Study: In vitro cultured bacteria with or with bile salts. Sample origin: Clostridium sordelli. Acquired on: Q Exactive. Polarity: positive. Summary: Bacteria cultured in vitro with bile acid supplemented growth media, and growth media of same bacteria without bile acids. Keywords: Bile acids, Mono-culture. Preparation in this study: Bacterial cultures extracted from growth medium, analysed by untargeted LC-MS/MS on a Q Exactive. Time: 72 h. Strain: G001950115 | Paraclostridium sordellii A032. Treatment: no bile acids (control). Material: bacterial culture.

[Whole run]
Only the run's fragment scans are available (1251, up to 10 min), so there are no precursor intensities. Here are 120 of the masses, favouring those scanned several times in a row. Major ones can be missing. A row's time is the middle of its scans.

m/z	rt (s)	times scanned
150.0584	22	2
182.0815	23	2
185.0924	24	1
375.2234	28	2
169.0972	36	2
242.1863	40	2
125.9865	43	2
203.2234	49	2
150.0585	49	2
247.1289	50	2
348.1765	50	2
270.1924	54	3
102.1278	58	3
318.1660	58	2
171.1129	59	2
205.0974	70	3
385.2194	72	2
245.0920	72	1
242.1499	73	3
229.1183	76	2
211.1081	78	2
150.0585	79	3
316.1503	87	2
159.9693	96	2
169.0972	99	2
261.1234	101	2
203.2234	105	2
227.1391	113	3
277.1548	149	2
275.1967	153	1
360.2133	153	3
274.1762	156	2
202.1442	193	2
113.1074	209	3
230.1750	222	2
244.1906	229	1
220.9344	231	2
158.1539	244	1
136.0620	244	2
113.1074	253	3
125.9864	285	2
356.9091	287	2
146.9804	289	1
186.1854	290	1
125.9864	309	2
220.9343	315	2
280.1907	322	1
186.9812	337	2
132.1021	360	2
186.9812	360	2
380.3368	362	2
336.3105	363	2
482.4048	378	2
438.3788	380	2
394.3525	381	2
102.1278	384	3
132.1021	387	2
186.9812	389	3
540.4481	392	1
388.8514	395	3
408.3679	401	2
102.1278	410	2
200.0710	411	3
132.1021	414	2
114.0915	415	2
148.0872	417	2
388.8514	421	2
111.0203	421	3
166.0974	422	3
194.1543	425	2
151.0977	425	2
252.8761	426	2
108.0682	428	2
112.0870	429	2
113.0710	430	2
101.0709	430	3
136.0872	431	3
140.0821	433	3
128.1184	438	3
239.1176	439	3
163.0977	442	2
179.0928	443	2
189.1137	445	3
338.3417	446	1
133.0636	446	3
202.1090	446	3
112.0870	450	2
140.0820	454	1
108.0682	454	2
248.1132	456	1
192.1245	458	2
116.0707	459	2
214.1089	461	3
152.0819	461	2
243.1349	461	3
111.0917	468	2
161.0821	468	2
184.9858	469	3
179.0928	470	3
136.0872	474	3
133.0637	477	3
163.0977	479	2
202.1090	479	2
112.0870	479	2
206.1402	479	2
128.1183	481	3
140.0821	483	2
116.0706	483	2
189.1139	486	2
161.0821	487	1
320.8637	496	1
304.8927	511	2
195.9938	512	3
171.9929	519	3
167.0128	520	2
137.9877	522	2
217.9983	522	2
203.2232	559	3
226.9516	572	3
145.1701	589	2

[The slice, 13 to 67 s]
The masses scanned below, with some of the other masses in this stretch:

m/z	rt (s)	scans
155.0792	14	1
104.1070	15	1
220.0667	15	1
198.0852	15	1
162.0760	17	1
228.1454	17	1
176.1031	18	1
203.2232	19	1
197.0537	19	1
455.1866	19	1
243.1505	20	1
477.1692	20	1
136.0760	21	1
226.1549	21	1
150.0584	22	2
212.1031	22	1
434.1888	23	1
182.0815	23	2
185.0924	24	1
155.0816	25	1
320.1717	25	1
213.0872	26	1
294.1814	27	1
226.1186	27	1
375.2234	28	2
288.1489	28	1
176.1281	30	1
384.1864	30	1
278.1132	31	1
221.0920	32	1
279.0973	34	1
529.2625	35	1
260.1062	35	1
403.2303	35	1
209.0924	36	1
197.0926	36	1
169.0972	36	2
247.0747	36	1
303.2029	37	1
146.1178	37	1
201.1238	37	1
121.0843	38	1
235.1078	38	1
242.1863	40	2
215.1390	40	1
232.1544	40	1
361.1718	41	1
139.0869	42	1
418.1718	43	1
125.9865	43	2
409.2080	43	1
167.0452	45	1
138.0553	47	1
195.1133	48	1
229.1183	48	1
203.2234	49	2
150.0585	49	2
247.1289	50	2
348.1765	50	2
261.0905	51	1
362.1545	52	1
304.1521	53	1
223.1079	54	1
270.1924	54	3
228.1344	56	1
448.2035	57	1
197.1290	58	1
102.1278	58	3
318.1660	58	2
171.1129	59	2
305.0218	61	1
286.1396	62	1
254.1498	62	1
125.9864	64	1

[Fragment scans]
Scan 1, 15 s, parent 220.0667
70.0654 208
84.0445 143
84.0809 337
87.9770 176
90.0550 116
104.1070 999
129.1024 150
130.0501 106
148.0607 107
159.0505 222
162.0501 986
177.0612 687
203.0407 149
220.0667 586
Precursor loses NH3 to 203.0407, HNCO to 177.0612.

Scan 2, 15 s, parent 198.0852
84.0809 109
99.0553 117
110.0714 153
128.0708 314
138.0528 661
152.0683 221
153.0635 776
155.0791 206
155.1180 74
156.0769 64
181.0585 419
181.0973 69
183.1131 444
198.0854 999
Likely Citrulline, NC(=O)NCCCC(N)C(=O)O or a close isomer (C6H13N3O3, [M+Na]+).
Peaks:
  84.0809 C5H10N+
  99.0553 C4H7N2O+ (C2H6NNaO2 lost)
  110.0714 C5H8N3+
  128.0708 C6H10NO2+ (H3N2NaO lost)
  138.0528 C5H9NNaO2+ (CH4N2O lost)
  153.0635 C5H10N2NaO2+ (CH3NO lost)
  155.0791 C5H12N2NaO2+ (HNCO lost)
  156.0769 C6H10N3O2+
  181.0585 C6H10N2NaO3+ (NH3 lost)
  198.0854 precursor
Structure candidates for C6H13N3O3 [M+Na]+, most likely first:
  Citrulline, NC(=O)NCCCC(N)C(=O)O 45%
  none of these 55%

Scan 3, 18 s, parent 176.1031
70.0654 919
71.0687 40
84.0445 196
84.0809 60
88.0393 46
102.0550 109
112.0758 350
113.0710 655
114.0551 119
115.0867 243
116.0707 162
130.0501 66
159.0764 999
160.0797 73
Comes out with scan 2, and together they fit one molecule, C6H13N3O3, as [M+Na]+ there and [M+H]+ here. Level 3: C6H13N3O3 | [M+H]+ | Citrulline or isomer | NC(=O)NCCCC(N)C(=O)O.
Peaks:
  70.0654 C4H8N+
  113.0710 C5H9N2O+ (CH5NO2 lost)
  114.0551 C5H8NO2+ (CH6N2O lost)
  115.0867 C5H11N2O+ (CH3NO2 lost)
  116.0707 C5H10NO2+ (CH4N2O lost)
  159.0764 C6H11N2O3+ (NH3 lost)

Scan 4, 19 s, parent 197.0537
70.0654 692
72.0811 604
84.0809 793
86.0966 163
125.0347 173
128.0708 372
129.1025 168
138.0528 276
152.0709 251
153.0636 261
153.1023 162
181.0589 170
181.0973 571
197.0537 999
Precursor loses CO2 to 153.0636. Fragments with one fitting formula: 128.0708 C6H10NO2+, 125.0347 C5H5N2O2+, 72.0811 C4H10N+, 70.0654 C4H8N+. Commonly read as 70.0654 (proline immonium), though other structures fit.

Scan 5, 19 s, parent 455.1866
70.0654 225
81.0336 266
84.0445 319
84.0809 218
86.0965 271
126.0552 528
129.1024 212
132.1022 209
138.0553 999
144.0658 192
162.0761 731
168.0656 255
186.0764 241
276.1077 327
Likely (NAG)(MUR)-None, CC(=O)NC1C(OC2C(CO)OC(O)C(N)C2OC(C)C(=O)O)OC(CO)C(O)C1O or a close isomer (C17H30N2O12, [M+H]+). Likely class: Organooxygen compounds.
Peaks:
  70.0654 C4H8N+
  81.0336 C5H5O+
  84.0445 C4H6NO+
  84.0809 C5H10N+
  86.0965 C5H12N+
  126.0552 C6H8NO2+
  129.1024 C6H13N2O+
  132.1022 C6H14NO2+
  138.0553 C7H8NO2+
  144.0658 C6H10NO3+
  162.0761 C6H12NO4+
  168.0656 C8H10NO3+
  186.0764 C8H12NO4+
  276.1077 C11H18NO7+

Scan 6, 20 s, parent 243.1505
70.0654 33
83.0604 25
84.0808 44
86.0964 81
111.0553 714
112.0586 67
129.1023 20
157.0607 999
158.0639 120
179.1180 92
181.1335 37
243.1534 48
Fragments with one fitting formula: 111.0553 C5H7N2O+.

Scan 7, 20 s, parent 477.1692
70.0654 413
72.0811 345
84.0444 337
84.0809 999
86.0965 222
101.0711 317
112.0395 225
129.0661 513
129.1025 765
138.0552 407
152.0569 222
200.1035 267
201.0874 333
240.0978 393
Elutes with scan 5, and together they fit one molecule, C17H30N2O12, as [M+H]+ there and [M+Na]+ here. Likely (NAG)(MUR)-None, CC(=O)NC1C(OC2C(CO)OC(O)C(N)C2OC(C)C(=O)O)OC(CO)C(O)C1O or a close isomer (C17H30N2O12, [M+Na]+). Another ion of the same compound would help confirm this.
Peaks:
  70.0654 C4H8N+
  72.0811 C4H10N+
  84.0444 C4H6NO+
  84.0809 C5H10N+
  86.0965 C5H12N+
  101.0711 C4H9N2O+
  112.0395 C5H6NO2+
  129.0661 C5H9N2O2+
  129.1025 C6H13N2O+
  138.0552 C7H8NO2+
  201.0874 C8H13N2O4+

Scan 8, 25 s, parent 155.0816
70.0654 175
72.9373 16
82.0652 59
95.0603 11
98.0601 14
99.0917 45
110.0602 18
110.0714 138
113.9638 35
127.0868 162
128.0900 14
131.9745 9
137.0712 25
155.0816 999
Ion formula C7H11N2O2+; adduct and structure open. May be an in-source fragment.
Peaks:
  70.0654 C4H8N+ (C3H3NO2 lost)
  82.0652 C5H8N+ (C2H3NO2 lost)
  95.0603 C5H7N2+ (C2H4O2 lost)
  98.0601 C5H8NO+ (C2H3NO lost)
  99.0917 C5H11N2+ (C2O2 lost)
  110.0602 C6H8NO+ (CH3NO lost)
  127.0868 C6H11N2O+ (CO lost)
  137.0712 C7H9N2O+ (H2O lost)
  155.0816 precursor

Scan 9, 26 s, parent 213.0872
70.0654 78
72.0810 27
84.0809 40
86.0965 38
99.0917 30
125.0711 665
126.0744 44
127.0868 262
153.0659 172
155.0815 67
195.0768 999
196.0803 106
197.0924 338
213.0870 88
Ion C9H13N2O4+, likely [M+H]+ of C9H12N2O4; structure open.
Peaks:
  70.0654 C4H8N+
  84.0809 C5H10N+
  125.0711 C6H9N2O+ (C3H4O3 lost)
  127.0868 C6H11N2O+ (C3H2O3 lost)
  153.0659 C7H9N2O2+ (C2H4O2 lost)
  155.0815 C7H11N2O2+ (C2H2O2 lost)
  195.0768 C9H11N2O3+ (H2O lost)
  213.0870 precursor
Structure candidates for C9H12N2O4 [M+H]+, most likely first:
  O=C(O)CC1NC(=O)C2CCCN2C1=O 49%
  2-(1-cyclobutyl-2,5-dioxoimidazolidin-4-yl)acetic acid, O=C(O)CC1NC(=O)N(C2CCC2)C1=O 3%
  none of these 48%

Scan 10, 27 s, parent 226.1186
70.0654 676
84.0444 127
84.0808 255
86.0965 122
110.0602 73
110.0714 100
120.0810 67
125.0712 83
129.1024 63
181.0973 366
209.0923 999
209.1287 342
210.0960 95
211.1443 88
Ion formula C10H16N3O3+; adduct and structure open. Likely class: Carboxylic acids and derivatives.
Peaks:
  70.0654 C4H8N+
  84.0444 C4H6NO+
  84.0808 C5H10N+
  86.0965 C5H12N+
  110.0602 C6H8NO+
  110.0714 C5H8N3+
  120.0810 C8H10N+
  125.0712 C6H9N2O+
  129.1024 C6H13N2O+ (C4H3NO2 lost)
  181.0973 C9H13N2O2+ (CH3NO lost)
  209.0923 C10H13N2O3+ (NH3 lost)
Structure candidates for C10H15N3O3 [M+H]+, most likely first:
  NC(=O)CCC1NC(=O)C2CCCN2C1=O (in silico) 10%
  5-oxo-N-(pyrrolidine-2-carbonyl)pyrrolidine-2-carboxamide, O=C1CCC(C(=O)NC(=O)C2CCCN2)N1 5%
  none of these 85%

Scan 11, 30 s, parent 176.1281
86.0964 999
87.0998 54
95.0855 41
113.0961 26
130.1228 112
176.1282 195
Ion C8H18NO3+, likely [M+H]+ of C8H17NO3; structure open.
Peaks:
  86.0964 C5H12N+ (C3H6O3 lost)
  95.0855 C7H11+
  130.1228 C7H16NO+ (CH2O2 lost)
  176.1282 precursor

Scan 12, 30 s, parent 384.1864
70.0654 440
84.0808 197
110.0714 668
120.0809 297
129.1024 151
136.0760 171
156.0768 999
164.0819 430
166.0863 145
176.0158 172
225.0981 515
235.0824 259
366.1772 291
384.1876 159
Tentatively CC(C)CC(NC(=O)C(Cc1cnc[nH]1)NC(=O)C(N)CC(=O)O)C(=O)O or a related isomer (C16H25N5O6, [M+H]+).
Peaks:
  70.0654 C4H8N+
  84.0808 C5H10N+
  110.0714 C5H8N3+
  120.0809 C8H10N+
  129.1024 C6H13N2O+
  136.0760 C8H10NO+
  156.0768 C6H10N3O2+
  164.0819 C8H10N3O+
  166.0863 C9H12NO2+
  225.0981 C9H13N4O3+
  235.0824 C10H11N4O3+
  366.1772 C16H24N5O5+ (H2O lost)
  384.1876 precursor

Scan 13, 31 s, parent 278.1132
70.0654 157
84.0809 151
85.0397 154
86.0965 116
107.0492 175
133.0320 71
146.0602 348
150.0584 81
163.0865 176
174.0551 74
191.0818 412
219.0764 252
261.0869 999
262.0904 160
Ion C13H16N3O4+, likely [M+H]+ of C13H15N3O4; structure open.
Peaks:
  70.0654 C4H8N+
  84.0809 C5H10N+
  85.0397 C3H5N2O+
  86.0965 C5H12N+
  107.0492 C7H7O+
  146.0602 C9H8NO+
  163.0865 C9H11N2O+
  174.0551 C10H8NO2+
  191.0818 C10H11N2O2+ (C3H5NO2 lost)
  219.0764 C11H11N2O3+ (C2H5NO lost)
  261.0869 C13H13N2O4+ (NH3 lost)
Structure candidates, most likely first:
  NC(=O)CC1NC(=O)C(Cc2ccc(O)cc2)NC1=O as [M+H]+ (in silico) 20%
  CC(=O)N1CC(=O)NC(=Cc2ccc(O)cc2)C1=O as [M+NH4]+ 4%
  none of these 76%

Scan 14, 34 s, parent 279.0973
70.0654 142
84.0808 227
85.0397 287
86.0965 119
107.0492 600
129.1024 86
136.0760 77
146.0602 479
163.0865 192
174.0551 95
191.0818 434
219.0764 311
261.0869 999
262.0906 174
Ion C13H15N2O5+, likely [M+H]+ of C13H14N2O5; structure open. Likely class: Carboxylic acids and derivatives.
Peaks:
  70.0654 C4H8N+
  84.0808 C5H10N+
  85.0397 C3H5N2O+
  107.0492 C7H7O+
  136.0760 C8H10NO+
  146.0602 C9H8NO+
  163.0865 C9H11N2O+
  174.0551 C10H8NO2+
  191.0818 C10H11N2O2+ (C3H4O3 lost)
  219.0764 C11H11N2O3+ (C2H4O2 lost)
  261.0869 C13H13N2O4+ (H2O lost)
Structure candidates for C13H14N2O5 [M+H]+, most likely first:
  O=C(O)CC1NC(=O)C(Cc2ccc(O)cc2)NC1=O (in silico) 19%
  none of these 81%

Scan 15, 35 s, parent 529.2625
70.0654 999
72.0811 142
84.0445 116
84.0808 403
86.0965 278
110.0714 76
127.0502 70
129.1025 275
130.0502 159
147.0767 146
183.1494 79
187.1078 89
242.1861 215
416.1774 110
Best ion formula, uncertain: C25H38N4NaO7+. Another ion of the same compound would help confirm this.
Peaks:
  70.0654 C4H8N+
  72.0811 C4H10N+
  84.0445 C4H6NO+
  84.0808 C5H10N+
  86.0965 C5H12N+
  110.0714 C5H8N3+
  127.0502 C5H7N2O2+
  129.1025 C6H13N2O+
  130.0502 C5H8NO3+
  147.0767 C5H11N2O3+
  183.1494 C10H19N2O+
  187.1078 C8H15N2O3+
  242.1861 C12H24N3O2+

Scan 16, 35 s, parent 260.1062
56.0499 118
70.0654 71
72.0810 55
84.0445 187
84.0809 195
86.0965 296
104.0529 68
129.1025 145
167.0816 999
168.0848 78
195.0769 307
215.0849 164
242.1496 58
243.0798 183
Ion C10H18N3O3S+, likely [M+H]+ of C10H17N3O3S; structure open.
Peaks:
  56.0499 C3H6N+
  70.0654 C4H8N+
  72.0810 C4H10N+
  84.0445 C4H6NO+
  84.0809 C5H10N+
  86.0965 C5H12N+
  104.0529 C4H10NS+
  129.1025 C6H13N2O+
  167.0816 C8H11N2O2+ (C2H7NOS lost)
  195.0769 C9H11N2O3+
  215.0849 C9H15N2O2S+ (CH3NO lost)
  243.0798 C10H15N2O3S+ (NH3 lost)
Structure candidates for C10H17N3O3S [M+H]+, most likely first:
  CSCCC1NC(=O)C(CCC(N)=O)NC1=O (in silico) 20%
  none of these 80%

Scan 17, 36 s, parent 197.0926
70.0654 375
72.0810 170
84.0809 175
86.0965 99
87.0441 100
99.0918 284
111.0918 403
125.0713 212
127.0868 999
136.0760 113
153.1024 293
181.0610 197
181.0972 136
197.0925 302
Ion formula C9H13N2O3+; adduct and structure open. Another ion of the same compound would help confirm this.
Peaks:
  70.0654 C4H8N+
  72.0810 C4H10N+
  84.0809 C5H10N+
  87.0441 C4H7O2+
  99.0918 C5H11N2+ (C4H2O3 lost)
  111.0918 C6H11N2+ (C3H2O3 lost)
  125.0713 C6H9N2O+ (C3H4O2 lost)
  127.0868 C6H11N2O+ (C3H2O2 lost)
  136.0760 C8H10NO+ (CH3NO2 lost)
  153.1024 C8H13N2O+ (CO2 lost)
  181.0610 C8H9N2O3+ (CH4 lost)
  197.0925 precursor

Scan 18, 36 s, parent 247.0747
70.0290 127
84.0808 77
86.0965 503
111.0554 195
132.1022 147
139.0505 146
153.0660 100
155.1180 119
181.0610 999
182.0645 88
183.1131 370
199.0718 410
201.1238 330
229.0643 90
Ion C9H15N2O4S+, likely [M+H]+ of C9H14N2O4S; structure open.
Peaks:
  70.0290 C3H4NO+
  84.0808 C5H10N+
  86.0965 C5H12N+
  111.0554 C5H7N2O+
  132.1022 C6H14NO2+
  139.0505 C6H7N2O2+
  153.0660 C7H9N2O2+ (C2H6O2S lost)
  155.1180 C8H15N2O+ (CO3S lost)
  181.0610 C8H9N2O3+
  183.1131 C9H15N2O2+ (O2S lost)
  199.0718 C8H11N2O4+ (CH4S lost)
  229.0643 C9H13N2O3S+ (H2O lost)
Structure candidates, most likely first:
  CSCCC1NC(=O)C(CC(=O)O)NC1=O as [M+H]+ (in silico) 15%
  Asp-Met, CSCCC(NC(=O)C(N)CC(=O)O)C(=O)O as [M+H-H2O]+ 4%
  none of these 81%

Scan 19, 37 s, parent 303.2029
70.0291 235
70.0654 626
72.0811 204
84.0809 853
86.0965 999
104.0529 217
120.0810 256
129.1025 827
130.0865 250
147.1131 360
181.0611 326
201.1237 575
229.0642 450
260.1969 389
Best ion formula, uncertain: C13H27N4O4+. Another ion of the same compound would help confirm this.
Peaks:
  70.0291 C3H4NO+
  70.0654 C4H8N+
  72.0811 C4H10N+
  84.0809 C5H10N+
  86.0965 C5H12N+
  120.0810 C8H10N+
  129.1025 C6H13N2O+
  130.0865 C6H12NO2+
  147.1131 C6H15N2O2+
  201.1237 C9H17N2O3+
  260.1969 C12H26N3O3+ (HNCO lost)

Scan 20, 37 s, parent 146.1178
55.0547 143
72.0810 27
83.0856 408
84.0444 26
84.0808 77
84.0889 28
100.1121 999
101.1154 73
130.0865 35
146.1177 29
Ion formula C7H16NO2+; adduct and structure open.
Peaks:
  55.0547 C4H7+ (C3H9NO2 lost)
  83.0856 C6H11+ (CH5NO2 lost)
  84.0808 C5H10N+ (C2H6O2 lost)
  100.1121 C6H14N+ (CH2O2 lost)
  146.1177 precursor

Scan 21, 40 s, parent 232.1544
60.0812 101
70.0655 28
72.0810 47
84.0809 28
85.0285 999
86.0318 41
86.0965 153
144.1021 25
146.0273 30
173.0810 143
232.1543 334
[M+H]+ of CAR 4:0, C11H21NO4; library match, given at the level the spectrum supports.
Peaks:
  60.0812 C3H10N+
  85.0285 C4H5O2+
  144.1021 C7H14NO2+ (C4H8O2 lost)
  173.0810 C8H13O4+ (C3H9N lost)
  232.1543 precursor

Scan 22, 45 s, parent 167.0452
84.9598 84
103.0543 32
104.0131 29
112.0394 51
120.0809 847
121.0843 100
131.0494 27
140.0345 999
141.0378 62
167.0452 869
Ion C7H7N2O3+, likely [M+H]+ of C7H6N2O3; structure open. Likely class: Pyridines and derivatives.
Peaks:
  112.0394 C5H6NO2+ (C2HNO lost)
  140.0345 C6H6NO3+ (HCN lost)
  167.0452 precursor

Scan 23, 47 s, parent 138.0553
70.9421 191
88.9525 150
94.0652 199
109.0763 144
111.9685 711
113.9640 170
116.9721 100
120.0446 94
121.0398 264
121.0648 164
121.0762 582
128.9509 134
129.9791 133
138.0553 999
Ion formula C7H8NO2+; adduct and structure open. Much of the strong signal is not assigned to this ion.

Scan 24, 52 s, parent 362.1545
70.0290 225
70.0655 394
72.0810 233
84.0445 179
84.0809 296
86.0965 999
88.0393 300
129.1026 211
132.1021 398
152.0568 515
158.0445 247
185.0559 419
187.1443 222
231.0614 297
Ion C14H24N3O8+, likely [M+H]+ of C14H23N3O8; structure open.
Peaks:
  70.0290 C3H4NO+
  70.0655 C4H8N+
  72.0810 C4H10N+
  84.0445 C4H6NO+
  84.0809 C5H10N+
  86.0965 C5H12N+
  88.0393 C3H6NO2+
  129.1026 C6H13N2O+
  132.1021 C6H14NO2+
  158.0445 C6H8NO4+
  185.0559 C7H9N2O4+
  187.1443 C9H19N2O2+
  231.0614 C8H11N2O6+
Structure candidates for C14H23N3O8 [M+H]+, most likely first:
  Asp-Asp-Ile, CCC(C)C(NC(=O)C(CC(=O)O)NC(=O)C(N)CC(=O)O)C(=O)O 31%
  Asp-Asp-Leu, CC(C)CC(NC(=O)C(CC(=O)O)NC(=O)C(N)CC(=O)O)C(=O)O 12%
  none of these 57%

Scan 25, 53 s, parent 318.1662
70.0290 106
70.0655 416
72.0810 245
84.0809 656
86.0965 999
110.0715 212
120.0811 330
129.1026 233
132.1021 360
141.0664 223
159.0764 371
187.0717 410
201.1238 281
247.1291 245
Ion C13H24N3O6+, likely [M+H]+ of C13H23N3O6; structure open.
Peaks:
  70.0290 C3H4NO+
  70.0655 C4H8N+
  72.0810 C4H10N+
  84.0809 C5H10N+
  86.0965 C5H12N+
  110.0715 C5H8N3+
  120.0811 C8H10N+
  129.1026 C6H13N2O+
  132.1021 C6H14NO2+
  141.0664 C6H9N2O2+
  159.0764 C6H11N2O3+
  187.0717 C7H11N2O4+
  201.1238 C9H17N2O3+
  247.1291 C10H19N2O5+ (C3H5NO lost)

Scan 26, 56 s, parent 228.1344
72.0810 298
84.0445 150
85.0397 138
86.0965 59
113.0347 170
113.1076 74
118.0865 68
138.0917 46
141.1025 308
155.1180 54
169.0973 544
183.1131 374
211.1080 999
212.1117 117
Ion formula C10H18N3O3+; adduct and structure open.
Peaks:
  72.0810 C4H10N+
  84.0445 C4H6NO+
  85.0397 C3H5N2O+
  86.0965 C5H12N+
  113.0347 C4H5N2O2+
  113.1076 C6H13N2+
  118.0865 C5H12NO2+
  138.0917 C8H12NO+ (C2H6N2O2 lost)
  141.1025 C7H13N2O+ (C3H5NO2 lost)
  155.1180 C8H15N2O+ (C2H3NO2 lost)
  169.0973 C8H13N2O2+ (C2H5NO lost)
  183.1131 C9H15N2O2+ (CH3NO lost)
  211.1080 C10H15N2O3+ (NH3 lost)
Structure candidates for C10H17N3O3 [M+H]+, most likely first:
  CC(C)CC1NC(=O)C(CC(N)=O)NC1=O 17%
  Cordycedipeptide A, CCC(C)C1NC(=O)C(CC(N)=O)NC1=O 15%
  none of these 68%

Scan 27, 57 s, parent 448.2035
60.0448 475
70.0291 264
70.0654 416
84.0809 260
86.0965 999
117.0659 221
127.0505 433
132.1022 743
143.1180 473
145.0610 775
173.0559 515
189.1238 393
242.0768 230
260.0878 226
Ion C17H30N5O9+, likely [M+H]+ of C17H29N5O9; structure open.
Peaks:
  60.0448 C2H6NO+
  70.0291 C3H4NO+
  70.0654 C4H8N+
  84.0809 C5H10N+
  86.0965 C5H12N+
  117.0659 C4H9N2O2+
  127.0505 C5H7N2O2+
  132.1022 C6H14NO2+
  143.1180 C7H15N2O+
  145.0610 C5H9N2O3+
  173.0559 C6H9N2O4+
  189.1238 C8H17N2O3+
  242.0768 C9H12N3O5+
  260.0878 C9H14N3O6+

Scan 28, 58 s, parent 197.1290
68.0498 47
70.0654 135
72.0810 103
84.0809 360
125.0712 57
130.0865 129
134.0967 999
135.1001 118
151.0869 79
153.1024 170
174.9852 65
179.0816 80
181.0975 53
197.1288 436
Tentatively alpha-Amino-1H-pyrrole-1-hexanoic acid, NC(CCCCn1cccc1)C(=O)O (C10H16N2O2, [M+H]+). Likely class: Carboxylic acids and derivatives.
Peaks:
  68.0498 C4H6N+
  70.0654 C4H8N+
  72.0810 C4H10N+
  84.0809 C5H10N+
  125.0712 C6H9N2O+ (C4H8O lost)
  130.0865 C6H12NO2+ (C4H5N lost)
  134.0967 C9H12N+ (CH5NO2 lost)
  151.0869 C8H11N2O+ (C2H6O lost)
  153.1024 C8H13N2O+ (C2H4O lost)
  181.0975 C9H13N2O2+ (CH4 lost)
  197.1288 precursor
Structure candidates for C10H16N2O2 [M+H]+, most likely first:
  alpha-Amino-1H-pyrrole-1-hexanoic acid, NC(CCCCn1cccc1)C(=O)O 67%
  none of these 33%

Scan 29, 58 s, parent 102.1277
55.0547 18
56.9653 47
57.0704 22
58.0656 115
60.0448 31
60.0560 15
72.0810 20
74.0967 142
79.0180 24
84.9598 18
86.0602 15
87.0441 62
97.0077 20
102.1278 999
Tentatively Triethylamine, CCN(CC)CC (C6H15N, [M+H]+). Likely class: Organonitrogen compounds.
Peaks:
  55.0547 C4H7+
  57.0704 C4H9+ (C2H7N lost)
  58.0656 C3H8N+ (C3H8 lost)
  72.0810 C4H10N+ (C2H6 lost)
  74.0967 C4H12N+ (C2H4 lost)
  102.1278 precursor
Structure candidates for C6H15N [M+H]+, most likely first:
  Triethylamine, CCN(CC)CC 60%
  N,N-dimethylbutylamine, CCCCN(C)C 3%
  none of these 37%

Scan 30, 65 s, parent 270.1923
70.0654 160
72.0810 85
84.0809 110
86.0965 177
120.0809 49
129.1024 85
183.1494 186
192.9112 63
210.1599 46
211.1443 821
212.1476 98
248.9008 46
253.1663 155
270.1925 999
Ion C12H24N5O2+, likely [M+H]+ of C12H23N5O2; structure open.
Peaks:
  70.0654 C4H8N+
  72.0810 C4H10N+
  84.0809 C5H10N+
  86.0965 C5H12N+
  120.0809 C8H10N+
  129.1024 C6H13N2O+
  183.1494 C10H19N2O+ (C2H5N3O lost)
  210.1599 C11H20N3O+ (CH4N2O lost)
  211.1443 C11H19N2O2+ (CH5N3 lost)
  253.1663 C12H21N4O2+ (NH3 lost)
  270.1925 precursor
Structure candidates for C12H23N5O2 [M+H]+, most likely first:
  cyclo(L-Leu-Arg), CC(C)CC1NC(=O)C(CCCNC(=N)N)NC1=O 36%
  CCC(C)C1NC(=O)C(CCCNC(=N)N)NC1=O (in silico) 8%
  none of these 56%

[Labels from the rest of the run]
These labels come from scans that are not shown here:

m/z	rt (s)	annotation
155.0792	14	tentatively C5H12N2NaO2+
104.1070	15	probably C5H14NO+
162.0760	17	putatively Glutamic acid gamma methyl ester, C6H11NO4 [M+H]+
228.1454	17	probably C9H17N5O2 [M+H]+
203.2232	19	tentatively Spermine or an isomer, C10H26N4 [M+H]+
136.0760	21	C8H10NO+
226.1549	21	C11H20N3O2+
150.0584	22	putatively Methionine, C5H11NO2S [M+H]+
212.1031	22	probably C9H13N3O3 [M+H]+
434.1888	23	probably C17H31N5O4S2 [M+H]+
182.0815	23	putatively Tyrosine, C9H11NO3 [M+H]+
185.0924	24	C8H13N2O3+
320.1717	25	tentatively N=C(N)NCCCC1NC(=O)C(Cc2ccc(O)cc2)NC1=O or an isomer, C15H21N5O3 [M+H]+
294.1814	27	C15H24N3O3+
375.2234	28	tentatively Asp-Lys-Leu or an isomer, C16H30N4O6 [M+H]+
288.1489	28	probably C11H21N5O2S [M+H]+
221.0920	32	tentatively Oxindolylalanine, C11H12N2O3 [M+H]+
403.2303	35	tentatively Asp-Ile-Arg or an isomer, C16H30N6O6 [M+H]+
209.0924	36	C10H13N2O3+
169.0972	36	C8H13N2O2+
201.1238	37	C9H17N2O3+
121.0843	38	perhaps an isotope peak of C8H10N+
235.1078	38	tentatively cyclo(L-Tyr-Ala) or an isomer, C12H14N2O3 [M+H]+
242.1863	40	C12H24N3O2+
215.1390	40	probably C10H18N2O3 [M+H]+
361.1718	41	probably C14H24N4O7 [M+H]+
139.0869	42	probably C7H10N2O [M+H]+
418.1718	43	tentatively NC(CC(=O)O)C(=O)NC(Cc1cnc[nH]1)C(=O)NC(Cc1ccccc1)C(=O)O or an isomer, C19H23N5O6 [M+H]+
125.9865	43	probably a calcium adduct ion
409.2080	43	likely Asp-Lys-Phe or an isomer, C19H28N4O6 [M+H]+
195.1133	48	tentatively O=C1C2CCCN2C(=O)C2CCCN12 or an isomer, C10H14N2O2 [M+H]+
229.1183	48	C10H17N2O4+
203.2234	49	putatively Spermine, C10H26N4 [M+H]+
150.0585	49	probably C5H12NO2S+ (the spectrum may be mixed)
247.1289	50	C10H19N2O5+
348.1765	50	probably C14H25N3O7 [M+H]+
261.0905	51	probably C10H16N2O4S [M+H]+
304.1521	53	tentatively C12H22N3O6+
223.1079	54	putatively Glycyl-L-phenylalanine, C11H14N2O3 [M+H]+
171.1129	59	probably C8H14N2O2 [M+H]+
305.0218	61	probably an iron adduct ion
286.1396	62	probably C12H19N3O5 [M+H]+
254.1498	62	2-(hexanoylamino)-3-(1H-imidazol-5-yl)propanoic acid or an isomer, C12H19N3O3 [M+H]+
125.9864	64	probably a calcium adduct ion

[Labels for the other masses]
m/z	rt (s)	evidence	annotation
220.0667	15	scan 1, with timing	probably [M+2Na-H]+ of the molecule that gives 198.0852 (likely Citrulline or an isomer)
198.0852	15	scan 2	likely Citrulline or an isomer, C6H13N3O3 [M+Na]+
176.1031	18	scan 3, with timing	probably [M+H]+ of the molecule that gives 198.0852 (likely Citrulline or an isomer)
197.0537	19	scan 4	unlabelled
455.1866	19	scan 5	likely (NAG)(MUR)-None or an isomer, C17H30N2O12 [M+H]+
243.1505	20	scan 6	unlabelled
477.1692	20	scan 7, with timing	probably [M+Na]+ of the molecule that gives 455.1866 (likely (NAG)(MUR)-None or an isomer)
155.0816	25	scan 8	C7H11N2O2+
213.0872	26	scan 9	probably C9H12N2O4 [M+H]+
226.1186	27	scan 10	C10H16N3O3+
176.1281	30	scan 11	probably C8H17NO3 [M+H]+
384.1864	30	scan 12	tentatively CC(C)CC(NC(=O)C(Cc1cnc[nH]1)NC(=O)C(N)CC(=O)O)C(=O)O or an isomer, C16H25N5O6 [M+H]+
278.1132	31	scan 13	probably C13H15N3O4 [M+H]+
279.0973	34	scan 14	probably C13H14N2O5 [M+H]+
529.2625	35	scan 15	tentatively C25H38N4NaO7+
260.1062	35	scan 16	probably C10H17N3O3S [M+H]+
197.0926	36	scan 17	probably C9H13N2O3+
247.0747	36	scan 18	probably C9H14N2O4S [M+H]+
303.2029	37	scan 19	tentatively C13H27N4O4+
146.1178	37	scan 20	C7H16NO2+
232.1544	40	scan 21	putatively CAR 4:0, C11H21NO4 [M+H]+
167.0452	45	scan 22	probably C7H6N2O3 [M+H]+
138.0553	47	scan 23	probably C7H8NO2+ (the spectrum may be mixed)
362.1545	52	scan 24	probably C14H23N3O8 [M+H]+
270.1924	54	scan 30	probably C12H23N5O2 [M+H]+
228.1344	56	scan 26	C10H18N3O3+
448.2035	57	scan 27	probably C17H29N5O9 [M+H]+
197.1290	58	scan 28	tentatively alpha-Amino-1H-pyrrole-1-hexanoic acid, C10H16N2O2 [M+H]+
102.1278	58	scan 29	tentatively Triethylamine, C6H15N [M+H]+, usually a lab contaminant
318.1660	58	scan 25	probably C13H23N3O6 [M+H]+

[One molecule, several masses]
- At 15 s, 3 masses probably come from one molecule, likely Citrulline or an isomer (C6H13N3O3): 198.0852 [M+Na]+, 176.1031 [M+H]+ and 220.0667 [M+2Na-H]+.
- At 19 s, 2 masses probably come from one molecule, likely (NAG)(MUR)-None or an isomer (C17H30N2O12): 455.1866 [M+H]+ and 477.1692 [M+Na]+.